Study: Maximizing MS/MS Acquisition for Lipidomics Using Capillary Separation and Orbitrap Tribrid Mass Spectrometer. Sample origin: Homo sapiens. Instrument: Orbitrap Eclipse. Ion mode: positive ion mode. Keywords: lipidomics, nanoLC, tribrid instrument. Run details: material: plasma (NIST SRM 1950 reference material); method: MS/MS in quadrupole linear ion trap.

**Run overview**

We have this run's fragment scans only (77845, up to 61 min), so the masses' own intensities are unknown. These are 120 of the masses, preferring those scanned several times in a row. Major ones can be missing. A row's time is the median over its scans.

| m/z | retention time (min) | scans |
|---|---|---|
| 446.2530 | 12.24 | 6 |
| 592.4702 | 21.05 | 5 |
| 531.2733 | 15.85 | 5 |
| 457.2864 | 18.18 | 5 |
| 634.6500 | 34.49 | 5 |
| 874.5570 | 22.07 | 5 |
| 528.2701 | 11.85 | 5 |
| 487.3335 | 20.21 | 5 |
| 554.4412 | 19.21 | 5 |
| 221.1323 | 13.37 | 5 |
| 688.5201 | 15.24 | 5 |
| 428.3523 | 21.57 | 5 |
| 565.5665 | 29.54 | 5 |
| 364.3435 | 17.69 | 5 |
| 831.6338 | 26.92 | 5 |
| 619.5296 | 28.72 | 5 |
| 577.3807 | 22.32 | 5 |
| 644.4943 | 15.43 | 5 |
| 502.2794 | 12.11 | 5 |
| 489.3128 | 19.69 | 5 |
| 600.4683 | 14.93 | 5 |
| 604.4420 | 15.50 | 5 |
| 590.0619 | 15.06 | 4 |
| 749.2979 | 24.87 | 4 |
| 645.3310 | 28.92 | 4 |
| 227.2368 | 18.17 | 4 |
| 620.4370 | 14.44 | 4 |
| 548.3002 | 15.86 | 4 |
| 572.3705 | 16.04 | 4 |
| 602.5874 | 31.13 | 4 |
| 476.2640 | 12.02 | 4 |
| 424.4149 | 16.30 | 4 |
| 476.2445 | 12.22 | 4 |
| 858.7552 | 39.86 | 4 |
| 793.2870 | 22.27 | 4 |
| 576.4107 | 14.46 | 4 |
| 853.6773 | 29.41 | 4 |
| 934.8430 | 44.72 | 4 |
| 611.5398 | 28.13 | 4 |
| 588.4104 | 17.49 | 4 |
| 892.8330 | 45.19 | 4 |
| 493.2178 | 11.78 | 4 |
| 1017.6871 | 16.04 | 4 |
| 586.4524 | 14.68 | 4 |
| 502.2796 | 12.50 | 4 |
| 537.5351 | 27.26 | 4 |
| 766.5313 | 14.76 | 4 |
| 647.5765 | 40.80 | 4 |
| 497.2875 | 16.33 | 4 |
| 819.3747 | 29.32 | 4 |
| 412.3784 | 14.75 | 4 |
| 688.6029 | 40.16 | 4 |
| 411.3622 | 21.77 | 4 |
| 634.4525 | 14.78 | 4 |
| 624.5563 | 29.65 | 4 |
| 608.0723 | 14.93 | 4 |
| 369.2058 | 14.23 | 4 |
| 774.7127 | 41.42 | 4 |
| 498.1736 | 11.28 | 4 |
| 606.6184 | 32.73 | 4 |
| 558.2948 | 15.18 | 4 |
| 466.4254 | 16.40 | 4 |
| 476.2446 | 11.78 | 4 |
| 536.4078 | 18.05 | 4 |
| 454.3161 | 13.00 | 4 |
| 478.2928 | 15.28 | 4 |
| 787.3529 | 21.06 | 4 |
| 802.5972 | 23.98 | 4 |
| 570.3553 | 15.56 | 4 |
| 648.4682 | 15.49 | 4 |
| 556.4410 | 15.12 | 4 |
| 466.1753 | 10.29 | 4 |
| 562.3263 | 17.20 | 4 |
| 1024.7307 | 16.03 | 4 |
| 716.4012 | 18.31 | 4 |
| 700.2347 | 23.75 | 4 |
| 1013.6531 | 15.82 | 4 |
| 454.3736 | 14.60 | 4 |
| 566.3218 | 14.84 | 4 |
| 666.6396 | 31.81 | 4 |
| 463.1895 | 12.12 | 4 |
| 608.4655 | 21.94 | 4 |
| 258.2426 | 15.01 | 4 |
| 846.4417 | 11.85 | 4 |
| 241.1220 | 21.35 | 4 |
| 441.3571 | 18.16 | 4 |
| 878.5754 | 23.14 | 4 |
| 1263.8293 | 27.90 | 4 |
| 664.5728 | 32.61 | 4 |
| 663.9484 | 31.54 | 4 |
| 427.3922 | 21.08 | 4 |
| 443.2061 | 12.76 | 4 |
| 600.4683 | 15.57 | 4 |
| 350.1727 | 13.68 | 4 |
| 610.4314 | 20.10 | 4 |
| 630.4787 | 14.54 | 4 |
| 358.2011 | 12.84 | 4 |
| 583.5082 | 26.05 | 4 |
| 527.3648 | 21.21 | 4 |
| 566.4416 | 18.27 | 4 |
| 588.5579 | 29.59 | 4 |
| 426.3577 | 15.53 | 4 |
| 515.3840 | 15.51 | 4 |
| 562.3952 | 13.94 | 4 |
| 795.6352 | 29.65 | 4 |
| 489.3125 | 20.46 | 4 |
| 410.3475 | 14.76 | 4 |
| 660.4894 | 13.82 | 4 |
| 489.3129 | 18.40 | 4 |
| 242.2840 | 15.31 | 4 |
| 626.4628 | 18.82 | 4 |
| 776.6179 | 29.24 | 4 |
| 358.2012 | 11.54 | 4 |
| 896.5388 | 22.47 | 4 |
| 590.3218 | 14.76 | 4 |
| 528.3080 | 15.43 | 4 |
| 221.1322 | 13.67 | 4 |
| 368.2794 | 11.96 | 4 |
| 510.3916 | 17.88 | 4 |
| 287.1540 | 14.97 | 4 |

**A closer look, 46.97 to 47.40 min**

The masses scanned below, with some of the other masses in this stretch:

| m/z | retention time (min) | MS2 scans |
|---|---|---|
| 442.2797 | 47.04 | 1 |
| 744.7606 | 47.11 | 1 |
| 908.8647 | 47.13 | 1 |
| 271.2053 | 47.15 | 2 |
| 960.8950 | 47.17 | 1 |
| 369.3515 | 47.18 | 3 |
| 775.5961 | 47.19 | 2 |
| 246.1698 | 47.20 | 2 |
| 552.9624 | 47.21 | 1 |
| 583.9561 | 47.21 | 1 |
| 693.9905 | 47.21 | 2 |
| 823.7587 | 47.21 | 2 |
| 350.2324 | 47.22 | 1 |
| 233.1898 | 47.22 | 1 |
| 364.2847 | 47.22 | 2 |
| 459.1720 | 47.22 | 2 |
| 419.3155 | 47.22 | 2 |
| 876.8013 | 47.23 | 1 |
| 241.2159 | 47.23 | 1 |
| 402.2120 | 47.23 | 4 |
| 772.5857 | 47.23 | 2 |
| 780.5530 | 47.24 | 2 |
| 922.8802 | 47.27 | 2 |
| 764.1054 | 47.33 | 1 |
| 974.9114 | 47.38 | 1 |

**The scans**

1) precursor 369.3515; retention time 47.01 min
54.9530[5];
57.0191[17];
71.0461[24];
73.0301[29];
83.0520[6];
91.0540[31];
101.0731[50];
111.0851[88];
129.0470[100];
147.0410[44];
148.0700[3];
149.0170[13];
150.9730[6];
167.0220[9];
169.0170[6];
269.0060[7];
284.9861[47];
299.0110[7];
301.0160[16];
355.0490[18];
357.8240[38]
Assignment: Tentative composition C27H45+. Possibly formed in the source. Much of the strong signal is not assigned to this ion.

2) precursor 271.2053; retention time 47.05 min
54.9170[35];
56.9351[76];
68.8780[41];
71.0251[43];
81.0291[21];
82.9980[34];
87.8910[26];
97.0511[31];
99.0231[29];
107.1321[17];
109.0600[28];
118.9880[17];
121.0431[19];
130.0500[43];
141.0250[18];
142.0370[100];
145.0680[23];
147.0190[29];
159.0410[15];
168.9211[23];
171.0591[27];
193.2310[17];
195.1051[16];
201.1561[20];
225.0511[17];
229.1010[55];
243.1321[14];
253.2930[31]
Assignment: Unassigned.

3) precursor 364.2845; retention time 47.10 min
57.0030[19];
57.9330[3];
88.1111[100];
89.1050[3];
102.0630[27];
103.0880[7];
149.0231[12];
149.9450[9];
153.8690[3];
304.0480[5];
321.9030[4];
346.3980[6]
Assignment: The ion is C22H38NO3+.
Peak assignments: 88.1111: C5H14N+ | 149.0231: C8H5O3+

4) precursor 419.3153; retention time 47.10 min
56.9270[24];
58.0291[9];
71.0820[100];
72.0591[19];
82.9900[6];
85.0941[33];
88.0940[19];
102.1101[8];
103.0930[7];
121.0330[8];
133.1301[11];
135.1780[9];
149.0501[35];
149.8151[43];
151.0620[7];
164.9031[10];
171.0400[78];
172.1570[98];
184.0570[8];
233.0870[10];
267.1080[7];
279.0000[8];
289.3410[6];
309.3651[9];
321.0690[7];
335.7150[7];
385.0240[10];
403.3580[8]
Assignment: Tentative composition C26H43O4+. Much of the strong signal is not assigned to this ion.

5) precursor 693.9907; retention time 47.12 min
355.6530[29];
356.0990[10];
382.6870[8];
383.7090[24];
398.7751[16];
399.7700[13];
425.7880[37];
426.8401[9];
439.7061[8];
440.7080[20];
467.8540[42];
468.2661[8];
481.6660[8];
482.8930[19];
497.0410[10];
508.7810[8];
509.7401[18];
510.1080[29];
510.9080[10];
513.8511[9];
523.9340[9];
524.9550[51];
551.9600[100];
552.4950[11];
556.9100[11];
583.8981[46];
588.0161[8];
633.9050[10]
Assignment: Reads as inorganic or metal-containing ion.

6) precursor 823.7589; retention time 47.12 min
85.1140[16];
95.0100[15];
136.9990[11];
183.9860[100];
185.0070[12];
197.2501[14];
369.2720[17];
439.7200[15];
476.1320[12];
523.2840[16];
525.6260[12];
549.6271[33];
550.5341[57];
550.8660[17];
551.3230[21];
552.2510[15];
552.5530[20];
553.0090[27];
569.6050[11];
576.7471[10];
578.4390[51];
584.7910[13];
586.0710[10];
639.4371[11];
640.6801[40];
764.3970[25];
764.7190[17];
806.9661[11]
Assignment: Tentative composition C51H100NO6+. The selected precursor is its M+1 isotope peak.

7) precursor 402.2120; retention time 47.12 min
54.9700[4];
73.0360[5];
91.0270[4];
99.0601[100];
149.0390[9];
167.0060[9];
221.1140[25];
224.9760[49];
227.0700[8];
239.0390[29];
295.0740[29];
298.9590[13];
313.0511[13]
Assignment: Reads as siloxane background ion. A better scan would help confirm this.

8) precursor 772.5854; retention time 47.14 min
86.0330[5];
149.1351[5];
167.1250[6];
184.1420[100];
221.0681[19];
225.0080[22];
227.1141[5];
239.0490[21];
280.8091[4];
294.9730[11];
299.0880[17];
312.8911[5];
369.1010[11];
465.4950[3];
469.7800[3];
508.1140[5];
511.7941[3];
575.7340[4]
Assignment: Ion C43H83NO8P+, likely [M+H]+ of C43H82NO8P; structure open. Much of the strong signal is not assigned to this ion.

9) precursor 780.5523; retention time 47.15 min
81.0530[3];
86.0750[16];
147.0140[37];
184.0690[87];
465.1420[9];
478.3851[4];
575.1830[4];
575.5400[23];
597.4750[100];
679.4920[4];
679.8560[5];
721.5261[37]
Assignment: Probably PC 34:2, C42H80NO8P, as [M+Na]+. This ion alone may not settle the call.

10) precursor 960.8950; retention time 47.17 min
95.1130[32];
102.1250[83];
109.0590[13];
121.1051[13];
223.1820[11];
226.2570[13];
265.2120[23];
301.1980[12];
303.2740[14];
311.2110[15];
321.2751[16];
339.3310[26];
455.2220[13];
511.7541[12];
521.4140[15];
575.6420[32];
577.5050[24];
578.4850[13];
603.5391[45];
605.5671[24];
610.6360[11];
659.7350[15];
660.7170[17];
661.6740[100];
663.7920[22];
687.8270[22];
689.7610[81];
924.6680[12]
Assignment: Tentative composition C61H118NO6+.

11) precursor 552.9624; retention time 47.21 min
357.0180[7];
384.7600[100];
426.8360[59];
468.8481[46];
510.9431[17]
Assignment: Reads as inorganic or metal-containing ion.

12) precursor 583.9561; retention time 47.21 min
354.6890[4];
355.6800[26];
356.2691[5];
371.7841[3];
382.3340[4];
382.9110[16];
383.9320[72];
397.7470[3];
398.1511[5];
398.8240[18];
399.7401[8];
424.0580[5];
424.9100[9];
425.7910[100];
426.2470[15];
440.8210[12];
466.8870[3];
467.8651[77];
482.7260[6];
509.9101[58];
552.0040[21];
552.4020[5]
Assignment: Reads as inorganic or metal-containing ion.

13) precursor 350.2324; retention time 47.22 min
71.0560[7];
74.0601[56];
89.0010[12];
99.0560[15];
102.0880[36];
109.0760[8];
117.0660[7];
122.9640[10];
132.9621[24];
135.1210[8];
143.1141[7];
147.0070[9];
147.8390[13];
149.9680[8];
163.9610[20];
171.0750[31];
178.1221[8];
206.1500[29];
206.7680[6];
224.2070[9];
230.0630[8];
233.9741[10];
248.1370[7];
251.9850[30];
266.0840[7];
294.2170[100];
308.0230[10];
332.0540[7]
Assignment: Tentative composition C20H32NO4+.
Peak assignments: 74.0601: C3H8NO+ | 178.1221: C11H16NO+ | 294.2170: C18H30O3+•

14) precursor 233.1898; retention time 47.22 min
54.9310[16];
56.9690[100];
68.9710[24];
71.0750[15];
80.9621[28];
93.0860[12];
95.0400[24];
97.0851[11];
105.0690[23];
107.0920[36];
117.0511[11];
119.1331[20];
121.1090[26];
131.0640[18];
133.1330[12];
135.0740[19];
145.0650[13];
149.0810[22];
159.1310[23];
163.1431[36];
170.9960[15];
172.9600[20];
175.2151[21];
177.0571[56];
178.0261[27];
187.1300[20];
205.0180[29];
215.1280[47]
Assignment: Unassigned.

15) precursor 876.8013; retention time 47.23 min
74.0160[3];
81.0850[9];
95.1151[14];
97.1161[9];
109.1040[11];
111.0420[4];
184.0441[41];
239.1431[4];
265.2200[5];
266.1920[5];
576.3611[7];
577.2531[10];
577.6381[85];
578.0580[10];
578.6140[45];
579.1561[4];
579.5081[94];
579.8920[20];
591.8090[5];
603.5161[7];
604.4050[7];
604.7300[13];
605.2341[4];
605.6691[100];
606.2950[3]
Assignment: Tentative composition C55H106NO6+. A better scan would help confirm this. Much of the strong signal is not assigned to this ion.

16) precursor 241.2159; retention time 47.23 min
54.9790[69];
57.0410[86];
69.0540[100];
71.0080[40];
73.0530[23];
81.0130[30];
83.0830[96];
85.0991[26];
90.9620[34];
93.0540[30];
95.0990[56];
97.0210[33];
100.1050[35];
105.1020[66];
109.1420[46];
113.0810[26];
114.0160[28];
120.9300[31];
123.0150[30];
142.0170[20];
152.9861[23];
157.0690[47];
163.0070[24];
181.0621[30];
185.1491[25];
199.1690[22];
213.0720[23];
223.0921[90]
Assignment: Precursor loses C3H6 to 199.1690.

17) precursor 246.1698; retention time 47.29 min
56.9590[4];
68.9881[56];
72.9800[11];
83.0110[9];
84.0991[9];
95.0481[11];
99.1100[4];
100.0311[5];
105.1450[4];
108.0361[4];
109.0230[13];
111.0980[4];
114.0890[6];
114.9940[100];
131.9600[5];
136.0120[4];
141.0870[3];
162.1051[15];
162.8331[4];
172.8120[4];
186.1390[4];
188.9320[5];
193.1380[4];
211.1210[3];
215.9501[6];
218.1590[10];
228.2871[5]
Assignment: Tentative composition C12H24NO4+. Much of the strong signal is not assigned to this ion.

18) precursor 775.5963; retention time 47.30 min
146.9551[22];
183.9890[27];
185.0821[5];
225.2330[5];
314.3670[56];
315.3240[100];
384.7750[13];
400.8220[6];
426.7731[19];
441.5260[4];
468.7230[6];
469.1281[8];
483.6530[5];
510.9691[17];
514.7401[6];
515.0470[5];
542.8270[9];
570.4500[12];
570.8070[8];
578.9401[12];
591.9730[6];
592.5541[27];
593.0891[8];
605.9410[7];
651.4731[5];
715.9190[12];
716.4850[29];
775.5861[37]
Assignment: Probably PC 34:2, C42H80NO8P, as [M+NH4]+.

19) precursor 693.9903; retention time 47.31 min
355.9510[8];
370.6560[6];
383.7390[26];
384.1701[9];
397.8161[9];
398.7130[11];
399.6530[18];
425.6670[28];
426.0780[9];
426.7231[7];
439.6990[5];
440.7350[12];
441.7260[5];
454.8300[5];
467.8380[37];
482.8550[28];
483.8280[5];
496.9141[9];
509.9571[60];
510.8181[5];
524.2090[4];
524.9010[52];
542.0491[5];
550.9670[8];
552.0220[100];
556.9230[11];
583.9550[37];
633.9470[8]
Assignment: Reads as inorganic or metal-containing ion.

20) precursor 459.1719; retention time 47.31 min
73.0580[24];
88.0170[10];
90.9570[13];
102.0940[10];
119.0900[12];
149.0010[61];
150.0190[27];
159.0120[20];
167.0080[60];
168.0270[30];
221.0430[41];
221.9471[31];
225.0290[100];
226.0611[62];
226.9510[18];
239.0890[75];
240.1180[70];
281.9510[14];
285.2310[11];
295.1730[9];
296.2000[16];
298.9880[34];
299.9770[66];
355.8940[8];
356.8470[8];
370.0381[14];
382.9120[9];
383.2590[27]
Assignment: Not annotated.

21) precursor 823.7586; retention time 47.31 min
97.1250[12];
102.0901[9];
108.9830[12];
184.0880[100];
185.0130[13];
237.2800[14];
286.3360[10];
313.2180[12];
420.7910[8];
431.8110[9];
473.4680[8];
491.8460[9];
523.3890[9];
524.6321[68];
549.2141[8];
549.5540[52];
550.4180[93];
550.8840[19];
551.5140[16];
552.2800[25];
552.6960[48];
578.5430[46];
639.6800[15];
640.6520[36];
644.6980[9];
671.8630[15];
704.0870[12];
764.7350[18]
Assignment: Tentative composition C51H100NO6+. The selected precursor is its M+1 isotope peak.

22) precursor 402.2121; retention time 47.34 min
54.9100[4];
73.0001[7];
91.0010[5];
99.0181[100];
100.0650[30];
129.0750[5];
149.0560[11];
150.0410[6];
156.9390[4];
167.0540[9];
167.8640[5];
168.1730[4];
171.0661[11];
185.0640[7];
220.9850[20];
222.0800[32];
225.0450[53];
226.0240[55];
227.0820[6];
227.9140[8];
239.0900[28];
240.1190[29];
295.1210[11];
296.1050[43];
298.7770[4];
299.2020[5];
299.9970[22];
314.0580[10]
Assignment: Reads as siloxane background ion. A better scan would help confirm this.

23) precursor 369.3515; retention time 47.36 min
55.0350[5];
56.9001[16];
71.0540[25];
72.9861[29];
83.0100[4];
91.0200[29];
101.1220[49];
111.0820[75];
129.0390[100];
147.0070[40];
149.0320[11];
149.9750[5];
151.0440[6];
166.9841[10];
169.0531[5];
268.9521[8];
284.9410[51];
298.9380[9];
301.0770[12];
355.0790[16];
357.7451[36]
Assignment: Tentative composition C27H45+. Possibly formed in the source. Much of the strong signal is not assigned to this ion.

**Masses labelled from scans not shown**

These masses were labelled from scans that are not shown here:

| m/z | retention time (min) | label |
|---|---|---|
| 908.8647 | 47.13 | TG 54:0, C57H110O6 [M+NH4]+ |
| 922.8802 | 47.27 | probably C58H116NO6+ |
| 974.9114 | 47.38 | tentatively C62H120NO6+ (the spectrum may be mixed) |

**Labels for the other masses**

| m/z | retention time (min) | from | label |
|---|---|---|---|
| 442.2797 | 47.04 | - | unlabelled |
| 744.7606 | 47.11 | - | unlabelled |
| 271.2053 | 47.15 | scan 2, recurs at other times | unlabelled (perhaps background, or a peak's tail) |
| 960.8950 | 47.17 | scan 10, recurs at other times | tentatively C61H118NO6+ (perhaps background, or a peak's tail) |
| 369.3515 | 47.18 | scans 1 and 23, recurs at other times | tentatively C27H45+ (the spectrum may be mixed) (perhaps background, or a peak's tail) |
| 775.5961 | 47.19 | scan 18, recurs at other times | likely PC 34:2, C42H80NO8P [M+NH4]+ (perhaps background, or a peak's tail) |
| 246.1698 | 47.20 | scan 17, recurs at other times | tentatively C12H24NO4+ (the spectrum may be mixed) (perhaps background, or a peak's tail) |
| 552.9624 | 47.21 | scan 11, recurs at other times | probably an inorganic or metal-containing ion (perhaps background, or a peak's tail) |
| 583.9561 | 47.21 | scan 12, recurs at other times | probably an inorganic or metal-containing ion (perhaps background, or a peak's tail) |
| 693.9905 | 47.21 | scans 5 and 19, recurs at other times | probably an inorganic or metal-containing ion (perhaps background, or a peak's tail) |
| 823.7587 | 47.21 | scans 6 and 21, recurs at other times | perhaps an isotope peak of C51H100NO6+ (perhaps background, or a peak's tail) |
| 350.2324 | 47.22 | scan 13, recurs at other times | tentatively C20H32NO4+ (perhaps background, or a peak's tail) |
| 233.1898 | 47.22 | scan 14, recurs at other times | unlabelled (perhaps background, or a peak's tail) |
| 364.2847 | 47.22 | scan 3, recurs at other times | C22H38NO3+ (perhaps background, or a peak's tail) |
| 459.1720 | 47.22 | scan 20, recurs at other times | unlabelled (perhaps background, or a peak's tail) |
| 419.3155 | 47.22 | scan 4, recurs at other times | tentatively C26H43O4+ (the spectrum may be mixed) (perhaps background, or a peak's tail) |
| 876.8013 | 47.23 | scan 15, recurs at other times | tentatively C55H106NO6+ (the spectrum may be mixed) (perhaps background, or a peak's tail) |
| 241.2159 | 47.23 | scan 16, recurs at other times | unlabelled (perhaps background, or a peak's tail) |
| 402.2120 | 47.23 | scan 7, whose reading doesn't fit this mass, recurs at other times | unlabelled (perhaps background, or a peak's tail) |
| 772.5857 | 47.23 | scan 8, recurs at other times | probably C43H82NO8P [M+H]+ (the spectrum may be mixed) (perhaps background, or a peak's tail) |
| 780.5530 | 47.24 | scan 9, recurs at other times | likely PC 34:2, C42H80NO8P [M+Na]+ (perhaps background, or a peak's tail) |
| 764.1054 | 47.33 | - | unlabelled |